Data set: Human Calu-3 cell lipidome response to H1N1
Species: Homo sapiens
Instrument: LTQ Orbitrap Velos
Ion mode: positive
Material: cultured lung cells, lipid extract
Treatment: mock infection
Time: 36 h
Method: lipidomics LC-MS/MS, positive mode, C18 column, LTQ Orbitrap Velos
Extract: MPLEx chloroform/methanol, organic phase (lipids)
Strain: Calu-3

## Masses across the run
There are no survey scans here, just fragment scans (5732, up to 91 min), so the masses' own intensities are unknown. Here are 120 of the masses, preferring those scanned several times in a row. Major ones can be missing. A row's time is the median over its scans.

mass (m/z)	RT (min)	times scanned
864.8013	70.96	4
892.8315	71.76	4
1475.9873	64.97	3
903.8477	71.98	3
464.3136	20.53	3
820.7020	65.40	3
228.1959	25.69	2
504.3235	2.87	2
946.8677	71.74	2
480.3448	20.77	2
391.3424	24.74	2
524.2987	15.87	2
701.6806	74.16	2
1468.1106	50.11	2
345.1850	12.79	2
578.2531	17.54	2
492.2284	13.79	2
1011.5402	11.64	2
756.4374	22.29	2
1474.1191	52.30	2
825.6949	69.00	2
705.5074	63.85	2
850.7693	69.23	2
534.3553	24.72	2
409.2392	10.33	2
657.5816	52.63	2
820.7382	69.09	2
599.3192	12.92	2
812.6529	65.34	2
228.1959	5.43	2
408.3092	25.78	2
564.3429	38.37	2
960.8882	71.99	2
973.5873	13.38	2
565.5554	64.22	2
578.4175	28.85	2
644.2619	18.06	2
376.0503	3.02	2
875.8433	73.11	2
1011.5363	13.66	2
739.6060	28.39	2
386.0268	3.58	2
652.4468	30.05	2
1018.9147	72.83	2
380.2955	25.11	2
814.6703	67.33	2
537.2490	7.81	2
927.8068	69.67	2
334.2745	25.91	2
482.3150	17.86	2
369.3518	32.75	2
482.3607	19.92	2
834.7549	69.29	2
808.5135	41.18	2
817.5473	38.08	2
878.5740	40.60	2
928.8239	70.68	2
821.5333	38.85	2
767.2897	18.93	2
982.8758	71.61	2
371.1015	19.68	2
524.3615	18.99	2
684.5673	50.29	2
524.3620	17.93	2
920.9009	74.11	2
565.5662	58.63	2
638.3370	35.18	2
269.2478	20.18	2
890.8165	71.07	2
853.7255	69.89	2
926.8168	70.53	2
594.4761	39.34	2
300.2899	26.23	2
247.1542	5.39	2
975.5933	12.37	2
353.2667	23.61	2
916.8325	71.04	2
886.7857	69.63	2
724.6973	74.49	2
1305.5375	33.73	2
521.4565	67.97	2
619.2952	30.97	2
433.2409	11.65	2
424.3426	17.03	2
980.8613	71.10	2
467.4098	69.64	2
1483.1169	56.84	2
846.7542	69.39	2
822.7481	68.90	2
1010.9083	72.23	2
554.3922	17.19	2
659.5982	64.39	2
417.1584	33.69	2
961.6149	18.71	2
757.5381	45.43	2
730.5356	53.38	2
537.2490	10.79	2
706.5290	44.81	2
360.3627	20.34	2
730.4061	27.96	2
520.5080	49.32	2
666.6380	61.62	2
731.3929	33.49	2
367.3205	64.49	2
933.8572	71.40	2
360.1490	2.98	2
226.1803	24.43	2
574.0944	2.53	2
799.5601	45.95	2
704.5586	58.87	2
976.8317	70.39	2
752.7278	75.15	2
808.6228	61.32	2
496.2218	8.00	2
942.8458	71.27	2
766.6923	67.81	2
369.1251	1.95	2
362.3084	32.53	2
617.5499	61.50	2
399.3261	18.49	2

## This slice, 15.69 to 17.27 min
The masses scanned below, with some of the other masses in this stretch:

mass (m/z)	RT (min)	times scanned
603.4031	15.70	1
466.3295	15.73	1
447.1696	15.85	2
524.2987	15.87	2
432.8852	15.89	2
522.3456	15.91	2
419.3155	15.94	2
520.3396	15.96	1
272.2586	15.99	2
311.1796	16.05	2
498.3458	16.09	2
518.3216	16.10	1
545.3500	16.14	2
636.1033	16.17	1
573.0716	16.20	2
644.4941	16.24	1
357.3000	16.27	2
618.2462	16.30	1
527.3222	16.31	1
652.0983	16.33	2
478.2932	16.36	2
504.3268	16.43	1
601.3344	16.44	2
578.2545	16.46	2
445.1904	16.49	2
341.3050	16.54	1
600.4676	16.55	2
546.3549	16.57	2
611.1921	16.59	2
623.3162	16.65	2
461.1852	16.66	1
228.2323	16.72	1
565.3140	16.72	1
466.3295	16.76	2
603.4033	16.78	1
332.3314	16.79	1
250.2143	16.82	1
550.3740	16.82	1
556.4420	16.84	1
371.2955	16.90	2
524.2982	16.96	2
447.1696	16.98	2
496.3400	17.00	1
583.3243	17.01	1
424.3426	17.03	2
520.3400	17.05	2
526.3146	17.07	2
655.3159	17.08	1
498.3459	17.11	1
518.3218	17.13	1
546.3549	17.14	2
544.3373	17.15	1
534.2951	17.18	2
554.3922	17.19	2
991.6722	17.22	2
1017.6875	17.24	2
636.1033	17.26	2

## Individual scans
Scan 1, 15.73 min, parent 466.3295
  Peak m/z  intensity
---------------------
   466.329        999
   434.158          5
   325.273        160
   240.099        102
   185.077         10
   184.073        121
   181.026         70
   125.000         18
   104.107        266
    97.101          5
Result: Ion C23H49NO6P+, likely [M+H]+ of C23H48NO6P; structure open. Estimated probability 0.98. Likely class: Glycerophospholipids.
Assigned peaks: 466.329 = C23H49NO6P+ (precursor) | 325.273 = C20H37O3+ | 240.099 = C8H19NO5P+ | 184.073 = C5H15NO4P+ | 181.026 = C5H10O5P+ | 125.000 = C2H6O4P+ | 104.107 = C5H14NO+

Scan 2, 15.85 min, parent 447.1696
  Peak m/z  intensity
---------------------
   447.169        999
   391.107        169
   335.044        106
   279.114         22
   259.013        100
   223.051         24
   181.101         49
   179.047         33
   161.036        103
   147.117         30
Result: Ion C21H27N4O5S+, likely [M+H]+ of C21H26N4O5S; structure open. A better scan would help confirm this. Estimated probability 0.70.
Ranked candidates for C21H26N4O5S [M+H]+: Ersentilide, CS(=O)(=O)Nc1ccc(OCC(O)CNCCOc2ccc(-n3ccnc3)cc2)cc1: 30% | none of these: 70%
Assigned peaks: 447.169 = C21H27N4O5S+ (precursor) | 391.107 = C17H19N4O5S+ | 335.044 = C13H11N4O5S+ | 259.013 = C7H7N4O5S+ | 147.117 = C11H15+

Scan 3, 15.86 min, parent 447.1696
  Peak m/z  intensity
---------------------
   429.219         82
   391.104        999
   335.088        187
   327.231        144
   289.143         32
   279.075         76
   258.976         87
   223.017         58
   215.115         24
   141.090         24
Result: Tentative composition C21H27N4O5S+. A better scan would help confirm this.

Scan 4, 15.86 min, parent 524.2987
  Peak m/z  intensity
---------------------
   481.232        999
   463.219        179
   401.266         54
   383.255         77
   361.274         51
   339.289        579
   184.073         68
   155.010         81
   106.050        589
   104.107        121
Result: Ion formula C24H47NO9P+; adduct and structure open. Estimated probability 0.98. Likely class: Glycerophospholipids.
Assigned peaks: 401.266 = C18H42O7P+ | 383.255 = C18H40O6P+ | 361.274 = C23H37O3+ | 339.289 = C21H39O3+ | 184.073 = C5H15NO4P+ | 155.010 = C3H8O5P+ | 106.050 = C3H8NO3+ | 104.107 = C5H14NO+

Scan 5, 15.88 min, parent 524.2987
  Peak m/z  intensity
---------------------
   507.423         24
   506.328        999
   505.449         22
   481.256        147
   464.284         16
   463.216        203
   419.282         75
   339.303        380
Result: Ion formula C24H47NO9P+; adduct and structure open. A better scan would help confirm this. Much of the strong signal is not assigned to this ion.

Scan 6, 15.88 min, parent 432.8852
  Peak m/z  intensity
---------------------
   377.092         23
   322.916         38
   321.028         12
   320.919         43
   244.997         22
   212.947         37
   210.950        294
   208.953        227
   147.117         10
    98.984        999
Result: Likely inorganic or metal-containing ion. Estimated probability 0.80.

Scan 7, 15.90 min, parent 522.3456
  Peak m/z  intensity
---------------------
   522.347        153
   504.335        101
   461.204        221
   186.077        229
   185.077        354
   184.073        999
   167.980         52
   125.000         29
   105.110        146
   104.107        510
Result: A weak lead: LPC 18:2, C26H50NO7P, [M+H]+. What was isolated is the M+2 isotope of that ion. Estimated probability 0.62.

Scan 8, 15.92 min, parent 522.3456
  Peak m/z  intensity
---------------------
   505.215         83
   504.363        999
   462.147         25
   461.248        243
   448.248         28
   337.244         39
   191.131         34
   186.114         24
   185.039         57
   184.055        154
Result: Tentative composition C26H51NO7P+. What was isolated is the M+2 isotope of that ion.

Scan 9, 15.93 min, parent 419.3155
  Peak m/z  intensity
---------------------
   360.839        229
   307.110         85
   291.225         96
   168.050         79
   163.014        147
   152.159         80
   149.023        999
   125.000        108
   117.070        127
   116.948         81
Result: Tentative composition C26H43O4+. Estimated probability 0.75. Likely class: Benzene and substituted derivatives.
Assigned peaks: 149.023 = C8H5O3+ | 117.070 = C9H9+

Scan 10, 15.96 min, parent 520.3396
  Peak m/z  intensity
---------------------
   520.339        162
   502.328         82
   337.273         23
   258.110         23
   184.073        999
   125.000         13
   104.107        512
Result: Lipid: LPC 18:2 (C26H50NO7P, [M+H]+).
Assigned peaks: 520.339 = C26H51NO7P+ (precursor) | 502.328 = C26H49NO6P+ | 184.073 = C5H15NO4P+ | 104.107 = C5H14NO+

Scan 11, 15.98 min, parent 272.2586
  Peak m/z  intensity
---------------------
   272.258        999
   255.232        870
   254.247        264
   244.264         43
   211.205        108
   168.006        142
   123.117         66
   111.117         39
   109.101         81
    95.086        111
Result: Formula C16H33NO2, ion [M+H]+. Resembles Myristoyl Ethanolamide (CCCCCCCCCCCCCC(=O)NCCO) but not peak for peak; possibly an isomer. Shorthand NAE 14:0. Branching and double-bond position are not determined by this spectrum. Class: Organonitrogen compounds.
Assigned peaks: 272.258 = C16H34NO2+ (precursor) | 255.232 = C16H31O2+ | 254.247 = C16H32NO+ | 211.205 = C14H27O+ | 123.117 = C9H15+ | 111.117 = C8H15+ | 109.101 = C8H13+ | 95.086 = C7H11+

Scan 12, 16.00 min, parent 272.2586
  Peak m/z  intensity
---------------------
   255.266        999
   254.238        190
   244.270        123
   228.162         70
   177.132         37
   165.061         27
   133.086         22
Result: Ion formula C16H34NO2+; adduct and structure open. Much of the strong signal is not assigned to this ion.

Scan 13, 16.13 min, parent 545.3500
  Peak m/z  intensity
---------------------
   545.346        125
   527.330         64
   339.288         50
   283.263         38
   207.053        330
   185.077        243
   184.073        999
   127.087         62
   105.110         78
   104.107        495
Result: Low-mass fragments fit 127.087 C6H11N2O+, 104.107 C5H14NO+.

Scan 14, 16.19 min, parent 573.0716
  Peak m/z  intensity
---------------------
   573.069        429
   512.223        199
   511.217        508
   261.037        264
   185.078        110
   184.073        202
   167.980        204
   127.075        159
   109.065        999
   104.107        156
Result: Low-mass fragments fit 127.075 C7H11O2+, 109.065 C7H9O+, 104.107 C5H14NO+.

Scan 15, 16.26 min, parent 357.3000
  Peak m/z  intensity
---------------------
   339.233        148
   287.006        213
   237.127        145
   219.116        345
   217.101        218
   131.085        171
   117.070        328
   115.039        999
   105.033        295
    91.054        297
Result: Tentative composition C21H41O4+. Estimated probability 0.72. Likely class: Fatty Acyls. A better scan would help confirm this.
Assigned peaks: 131.085 = C10H11+ | 117.070 = C9H9+ | 115.039 = C5H7O3+ | 105.033 = C7H5O+ | 91.054 = C7H7+

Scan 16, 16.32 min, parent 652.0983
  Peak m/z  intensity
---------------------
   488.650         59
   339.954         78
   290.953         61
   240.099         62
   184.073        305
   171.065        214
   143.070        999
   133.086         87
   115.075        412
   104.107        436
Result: Low-mass fragments fit 143.070 C7H11O3+, 133.086 C6H13O3+, 115.075 C6H11O2+, 104.107 C5H14NO+.

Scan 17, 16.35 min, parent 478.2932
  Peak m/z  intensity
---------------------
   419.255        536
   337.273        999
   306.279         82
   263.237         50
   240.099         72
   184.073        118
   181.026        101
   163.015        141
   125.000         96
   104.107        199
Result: Ion formula C23H45NO7P+; adduct and structure open. Estimated probability 1.00. Likely class: Glycerophospholipids.
Assigned peaks: 419.255 = C21H40O6P+ | 337.273 = C21H37O3+ | 306.279 = C20H36NO+ | 263.237 = C18H31O+ | 240.099 = C8H19NO5P+ | 184.073 = C5H15NO4P+ | 181.026 = C5H10O5P+ | 163.015 = C5H8O4P+ | 125.000 = C2H6O4P+ | 104.107 = C5H14NO+

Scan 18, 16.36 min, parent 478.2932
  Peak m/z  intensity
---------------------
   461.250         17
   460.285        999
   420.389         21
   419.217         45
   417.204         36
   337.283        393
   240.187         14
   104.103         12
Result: Ion formula C23H45NO7P+; adduct and structure open. A better scan would help confirm this.

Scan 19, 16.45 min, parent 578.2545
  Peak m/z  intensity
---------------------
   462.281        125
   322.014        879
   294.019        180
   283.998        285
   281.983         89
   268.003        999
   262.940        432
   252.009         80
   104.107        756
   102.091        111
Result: Low-mass fragments fit 104.107 C5H14NO+, 102.091 C5H12NO+.

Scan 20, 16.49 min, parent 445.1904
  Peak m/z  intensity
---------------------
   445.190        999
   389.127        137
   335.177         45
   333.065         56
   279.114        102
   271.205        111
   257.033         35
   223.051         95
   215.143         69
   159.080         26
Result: Losses from the precursor: C4H8 to 389.127. Tentative formulas, best first: C21H35O6P2+ 0.22.

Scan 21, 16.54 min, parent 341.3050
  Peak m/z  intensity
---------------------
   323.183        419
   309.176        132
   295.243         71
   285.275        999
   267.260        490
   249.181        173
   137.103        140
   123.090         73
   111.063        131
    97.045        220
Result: Ion formula C21H41O3+; adduct and structure open. A better scan would help confirm this.

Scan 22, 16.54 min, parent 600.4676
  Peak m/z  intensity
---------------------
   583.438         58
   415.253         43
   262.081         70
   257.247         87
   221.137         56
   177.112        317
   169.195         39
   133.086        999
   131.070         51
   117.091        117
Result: [M+NH4]+ of C30H62O10; probably Polidocanol, CCCCCCCCCCCCOCCOCCOCCOCCOCCOCCOCCOCCOCCO or a near isomer. Estimated probability 0.88. Likely class: Organooxygen compounds.
Assigned peaks: 415.253 = C18H39O10+ | 257.247 = C16H33O2+ | 177.112 = C8H17O4+ | 133.086 = C6H13O3+ | 131.070 = C6H11O3+ | 117.091 = C6H13O2+

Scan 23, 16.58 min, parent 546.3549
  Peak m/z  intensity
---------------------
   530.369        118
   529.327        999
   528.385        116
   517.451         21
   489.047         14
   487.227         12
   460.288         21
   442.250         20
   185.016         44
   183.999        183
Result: Ion formula C28H53NO7P+; adduct and structure open. Estimated probability 0.98. Likely class: Glycerophospholipids. A better scan would help confirm this.
Assigned peaks: 529.327 = C28H50O7P+

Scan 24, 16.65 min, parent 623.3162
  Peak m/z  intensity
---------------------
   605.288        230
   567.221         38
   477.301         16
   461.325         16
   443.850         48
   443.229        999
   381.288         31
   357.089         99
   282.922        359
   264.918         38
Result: Ion formula C27H53NaO12P+; adduct and structure open. A better scan would help confirm this.

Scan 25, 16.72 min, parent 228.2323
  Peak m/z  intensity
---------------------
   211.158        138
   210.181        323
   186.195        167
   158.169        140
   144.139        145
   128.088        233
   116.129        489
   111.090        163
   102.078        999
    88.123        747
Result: Tentative composition C14H30NO+.

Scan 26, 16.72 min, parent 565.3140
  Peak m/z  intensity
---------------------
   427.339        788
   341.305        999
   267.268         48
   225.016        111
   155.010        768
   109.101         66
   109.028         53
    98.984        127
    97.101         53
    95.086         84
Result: Tentative composition C27H50O10P+. Estimated probability 0.89. Likely class: Glycerophospholipids.
Assigned peaks: 341.305 = C21H41O3+ | 267.268 = C18H35O+ | 225.016 = C6H10O7P+ | 155.010 = C3H8O5P+ | 109.101 = C8H13+ | 109.028 = C6H5O2+ | 98.984 = H4O4P+ | 97.101 = C7H13+ | 95.086 = C7H11+

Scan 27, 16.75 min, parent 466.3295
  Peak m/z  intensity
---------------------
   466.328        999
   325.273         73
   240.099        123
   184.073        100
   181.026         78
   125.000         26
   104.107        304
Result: Ion C23H49NO6P+, likely [M+H]+ of C23H48NO6P; structure open. Estimated probability 0.98. Likely class: Glycerophospholipids.
Assigned peaks: 466.328 = C23H49NO6P+ (precursor) | 325.273 = C20H37O3+ | 240.099 = C8H19NO5P+ | 184.073 = C5H15NO4P+ | 181.026 = C5H10O5P+ | 125.000 = C2H6O4P+ | 104.107 = C5H14NO+

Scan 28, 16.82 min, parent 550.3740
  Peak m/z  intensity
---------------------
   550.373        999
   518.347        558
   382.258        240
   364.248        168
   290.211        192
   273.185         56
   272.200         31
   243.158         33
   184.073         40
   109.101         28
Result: Tentative composition C31H52NO7+. Estimated probability 0.79.
Assigned peaks: 550.373 = C31H52NO7+ (precursor) | 518.347 = C30H48NO6+ | 382.258 = C21H36NO5+ | 364.248 = C21H34NO4+ | 290.211 = C18H28NO2+ | 273.185 = C18H25O2+ | 272.200 = C18H26NO+ | 243.158 = C13H23O4+ | 109.101 = C8H13+

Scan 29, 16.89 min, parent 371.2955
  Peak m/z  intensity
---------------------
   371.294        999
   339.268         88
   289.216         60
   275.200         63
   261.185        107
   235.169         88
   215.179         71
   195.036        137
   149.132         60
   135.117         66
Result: Ion formula C25H39O2+; adduct and structure open. Estimated probability 0.96. Likely class: Steroids and steroid derivatives.
Assigned peaks: 371.294 = C25H39O2+ (precursor) | 339.268 = C24H35O+ | 289.216 = C19H29O2+ | 275.200 = C18H27O2+ | 261.185 = C17H25O2+ | 235.169 = C15H23O2+ | 215.179 = C16H23+ | 149.132 = C11H17+ | 135.117 = C10H15+

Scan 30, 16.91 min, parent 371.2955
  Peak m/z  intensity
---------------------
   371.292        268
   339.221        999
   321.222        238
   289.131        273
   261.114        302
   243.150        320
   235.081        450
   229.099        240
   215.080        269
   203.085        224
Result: Ion formula C25H39O2+; adduct and structure open. A better scan would help confirm this. Much of the strong signal is not assigned to this ion.

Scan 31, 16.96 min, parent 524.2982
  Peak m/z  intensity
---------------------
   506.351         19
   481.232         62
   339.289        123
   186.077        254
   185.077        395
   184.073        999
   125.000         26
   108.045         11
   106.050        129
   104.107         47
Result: A weak lead: PC 16:1;O, C24H46NO9P, [M+H]+. Estimated probability 0.67.
Assigned peaks: 339.289 = C21H39O3+ | 184.073 = C5H15NO4P+ | 106.050 = C3H8NO3+ | 104.107 = C5H14NO+

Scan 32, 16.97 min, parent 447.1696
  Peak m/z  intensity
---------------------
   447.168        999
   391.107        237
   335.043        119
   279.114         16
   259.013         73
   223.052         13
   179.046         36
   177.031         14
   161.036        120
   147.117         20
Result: Losses from the precursor: C4H8 to 391.107. Low-mass fragments fit 147.117 C11H15+. Tentative formulas, best first: C22H28N2O6P+ 0.11.

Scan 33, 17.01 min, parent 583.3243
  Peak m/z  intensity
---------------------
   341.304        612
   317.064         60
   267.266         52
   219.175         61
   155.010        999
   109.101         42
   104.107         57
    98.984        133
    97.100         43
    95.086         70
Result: A weak lead: LPI 18:0, C27H53O12P, [M+H-H2O]+. Estimated probability 0.61.
Assigned peaks: 341.304 = C21H41O3+ | 317.064 = C9H18O10P+ | 219.175 = C15H23O+ | 155.010 = C3H8O5P+ | 109.101 = C8H13+ | 98.984 = H4O4P+ | 97.100 = C7H13+ | 95.086 = C7H11+

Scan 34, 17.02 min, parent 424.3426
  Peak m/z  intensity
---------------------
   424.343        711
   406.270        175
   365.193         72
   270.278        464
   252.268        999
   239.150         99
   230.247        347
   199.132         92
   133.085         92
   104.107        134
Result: Tentative formulas, best first: C25H46NO4+ 0.87. Top candidate: [M+H]+ of C25H45NO4. Under C25H46NO4+: peaks explained: 270.278 C17H36NO+, 252.268 C17H34N+, 230.247 C14H32NO+, 199.132 C11H19O3+, 104.107 C5H14NO+.

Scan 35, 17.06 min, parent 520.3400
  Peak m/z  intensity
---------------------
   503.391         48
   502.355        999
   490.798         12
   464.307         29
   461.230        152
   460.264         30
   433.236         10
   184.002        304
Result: Ion formula C26H51NO7P+; adduct and structure open. A better scan would help confirm this. Much of the strong signal is not assigned to this ion.

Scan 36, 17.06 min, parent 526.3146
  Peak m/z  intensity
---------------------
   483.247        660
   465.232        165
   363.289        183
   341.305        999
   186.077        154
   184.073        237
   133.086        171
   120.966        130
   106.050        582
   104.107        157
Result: Likely the lipid LPS 18:0 (C24H48NO9P, [M+H]+). Estimated probability 0.74.
Assigned peaks: 363.289 = C23H39O3+ | 341.305 = C21H41O3+ | 184.073 = C5H15NO4P+ | 133.086 = C6H13O3+ | 106.050 = C3H8NO3+ | 104.107 = C5H14NO+

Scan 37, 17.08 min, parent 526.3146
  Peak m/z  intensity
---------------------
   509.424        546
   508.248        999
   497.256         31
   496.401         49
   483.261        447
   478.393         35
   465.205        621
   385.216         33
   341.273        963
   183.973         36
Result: Ion formula C24H49NO9P+; adduct and structure open. A better scan would help confirm this. Much of the strong signal is not assigned to this ion.

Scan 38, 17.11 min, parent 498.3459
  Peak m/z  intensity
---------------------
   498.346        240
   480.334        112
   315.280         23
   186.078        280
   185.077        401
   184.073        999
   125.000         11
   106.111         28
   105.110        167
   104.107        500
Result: Tentative composition C24H51NO7P+. What was isolated is the M+2 isotope of that ion. Estimated probability 0.77.

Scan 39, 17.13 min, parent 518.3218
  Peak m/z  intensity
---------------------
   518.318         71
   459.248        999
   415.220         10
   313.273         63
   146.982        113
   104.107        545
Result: Lipid LPC 16:0 (C24H50NO7P, [M+Na]+); chains and positions are not fixed. Estimated probability 0.97.
Assigned peaks: 518.318 = C24H50NNaO7P+ (precursor) | 459.248 = C21H41NaO7P+ | 313.273 = C19H37O3+ | 146.982 = C2H5NaO4P+ | 104.107 = C5H14NO+

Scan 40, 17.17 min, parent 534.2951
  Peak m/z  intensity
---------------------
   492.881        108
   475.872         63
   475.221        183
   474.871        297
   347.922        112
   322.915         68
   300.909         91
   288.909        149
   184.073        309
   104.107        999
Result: Elutes with scan 39, and the two masses fit one molecule, C24H50NO7P, as [M+Na]+ there and [M+K]+ here. Likely the lipid LPC 16:0 (C24H50NO7P, [M+K]+). Estimated probability 0.88.
Assigned peaks: 475.221 = C21H41KO7P+ | 104.107 = C5H14NO+

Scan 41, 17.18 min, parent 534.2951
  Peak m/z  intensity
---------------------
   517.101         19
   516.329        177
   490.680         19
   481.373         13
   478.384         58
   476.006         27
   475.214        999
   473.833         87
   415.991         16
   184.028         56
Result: Elutes with scan 39, and together they fit one molecule, C24H50NO7P, as [M+Na]+ there and [M+K]+ here. So this ion is probably C24H50KNO7P+.

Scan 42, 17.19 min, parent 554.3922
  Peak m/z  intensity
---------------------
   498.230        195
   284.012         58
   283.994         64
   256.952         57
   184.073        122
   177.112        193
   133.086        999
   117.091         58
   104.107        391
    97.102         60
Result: Low-mass fragments fit 133.086 C6H13O3+, 117.091 C6H13O2+, 104.107 C5H14NO+, 97.102 C7H13+.

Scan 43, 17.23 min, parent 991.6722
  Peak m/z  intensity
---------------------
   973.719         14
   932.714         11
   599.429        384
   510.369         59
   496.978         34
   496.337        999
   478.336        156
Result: Ion formula C48H101N2O14P2+; adduct and structure open. A better scan would help confirm this. Estimated probability 0.97.
Assigned peaks: 510.369 = C29H53NO4P+

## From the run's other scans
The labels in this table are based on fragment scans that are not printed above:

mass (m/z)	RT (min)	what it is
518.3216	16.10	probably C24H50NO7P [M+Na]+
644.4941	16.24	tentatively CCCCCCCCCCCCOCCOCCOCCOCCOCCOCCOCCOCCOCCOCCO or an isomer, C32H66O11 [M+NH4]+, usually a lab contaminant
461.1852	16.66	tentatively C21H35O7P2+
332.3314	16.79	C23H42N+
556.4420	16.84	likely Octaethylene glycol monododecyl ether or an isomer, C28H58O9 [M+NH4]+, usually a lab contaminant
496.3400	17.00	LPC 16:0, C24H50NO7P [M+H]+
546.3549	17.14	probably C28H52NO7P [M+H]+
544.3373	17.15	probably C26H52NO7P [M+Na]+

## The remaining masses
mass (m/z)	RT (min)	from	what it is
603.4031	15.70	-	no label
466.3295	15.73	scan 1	probably C23H48NO6P [M+H]+
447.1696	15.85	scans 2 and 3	probably C21H26N4O5S [M+H]+
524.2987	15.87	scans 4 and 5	C24H47NO9P+
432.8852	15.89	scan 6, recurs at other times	probably an inorganic or metal-containing ion (perhaps background, or a peak's tail)
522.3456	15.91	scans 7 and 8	perhaps an isotope peak of C26H51NO7P+
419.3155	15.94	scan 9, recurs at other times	tentatively C26H43O4+ (perhaps background, or a peak's tail)
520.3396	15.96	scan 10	LPC 18:2, C26H50NO7P [M+H]+
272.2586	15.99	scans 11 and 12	tentatively Myristoyl Ethanolamide or an isomer, C16H33NO2 [M+H]+
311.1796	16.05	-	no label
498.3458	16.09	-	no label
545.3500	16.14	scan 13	no label
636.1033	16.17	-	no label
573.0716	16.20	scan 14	no label
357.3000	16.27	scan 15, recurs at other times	tentatively C21H41O4+ (perhaps background, or a peak's tail)
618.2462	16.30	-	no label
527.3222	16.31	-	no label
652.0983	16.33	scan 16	no label
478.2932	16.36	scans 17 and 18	C23H45NO7P+
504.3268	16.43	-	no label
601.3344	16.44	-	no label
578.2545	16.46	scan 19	no label
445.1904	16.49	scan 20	no label
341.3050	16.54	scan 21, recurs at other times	probably C21H41O3+ (perhaps background, or a peak's tail)
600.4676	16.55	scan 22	likely Polidocanol or an isomer, C30H62O10 [M+NH4]+, usually a lab contaminant
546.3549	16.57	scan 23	probably C28H53NO7P+
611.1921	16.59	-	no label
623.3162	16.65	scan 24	probably C27H53NaO12P+
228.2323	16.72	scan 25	tentatively C14H30NO+
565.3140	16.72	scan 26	tentatively C27H50O10P+
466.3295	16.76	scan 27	probably C23H48NO6P [M+H]+
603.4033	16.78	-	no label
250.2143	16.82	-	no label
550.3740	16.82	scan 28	tentatively C31H52NO7+
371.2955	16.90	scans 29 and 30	C25H39O2+
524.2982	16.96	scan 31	tentatively PC 16:1;O, C24H46NO9P [M+H]+
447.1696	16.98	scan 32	no label
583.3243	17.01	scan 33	tentatively LPI 18:0, C27H53O12P [M+H-H2O]+
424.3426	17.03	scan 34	no label
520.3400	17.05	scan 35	probably C26H51NO7P+ (the spectrum may be mixed)
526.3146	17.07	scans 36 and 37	likely LPS 18:0, C24H48NO9P [M+H]+
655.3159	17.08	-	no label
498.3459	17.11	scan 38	perhaps an isotope peak of C24H51NO7P+
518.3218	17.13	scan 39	LPC 16:0, C24H50NO7P [M+Na]+
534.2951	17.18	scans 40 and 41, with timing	probably [M+K]+ of the molecule that gives 518.3218 (LPC 16:0)
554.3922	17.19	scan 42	no label
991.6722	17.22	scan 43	probably C48H101N2O14P2+
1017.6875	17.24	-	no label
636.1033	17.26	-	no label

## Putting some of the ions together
- At 17.13 min, 2 masses probably come from one molecule, LPC 16:0 (C24H50NO7P): 518.3218 [M+Na]+ and 534.2951 [M+K]+.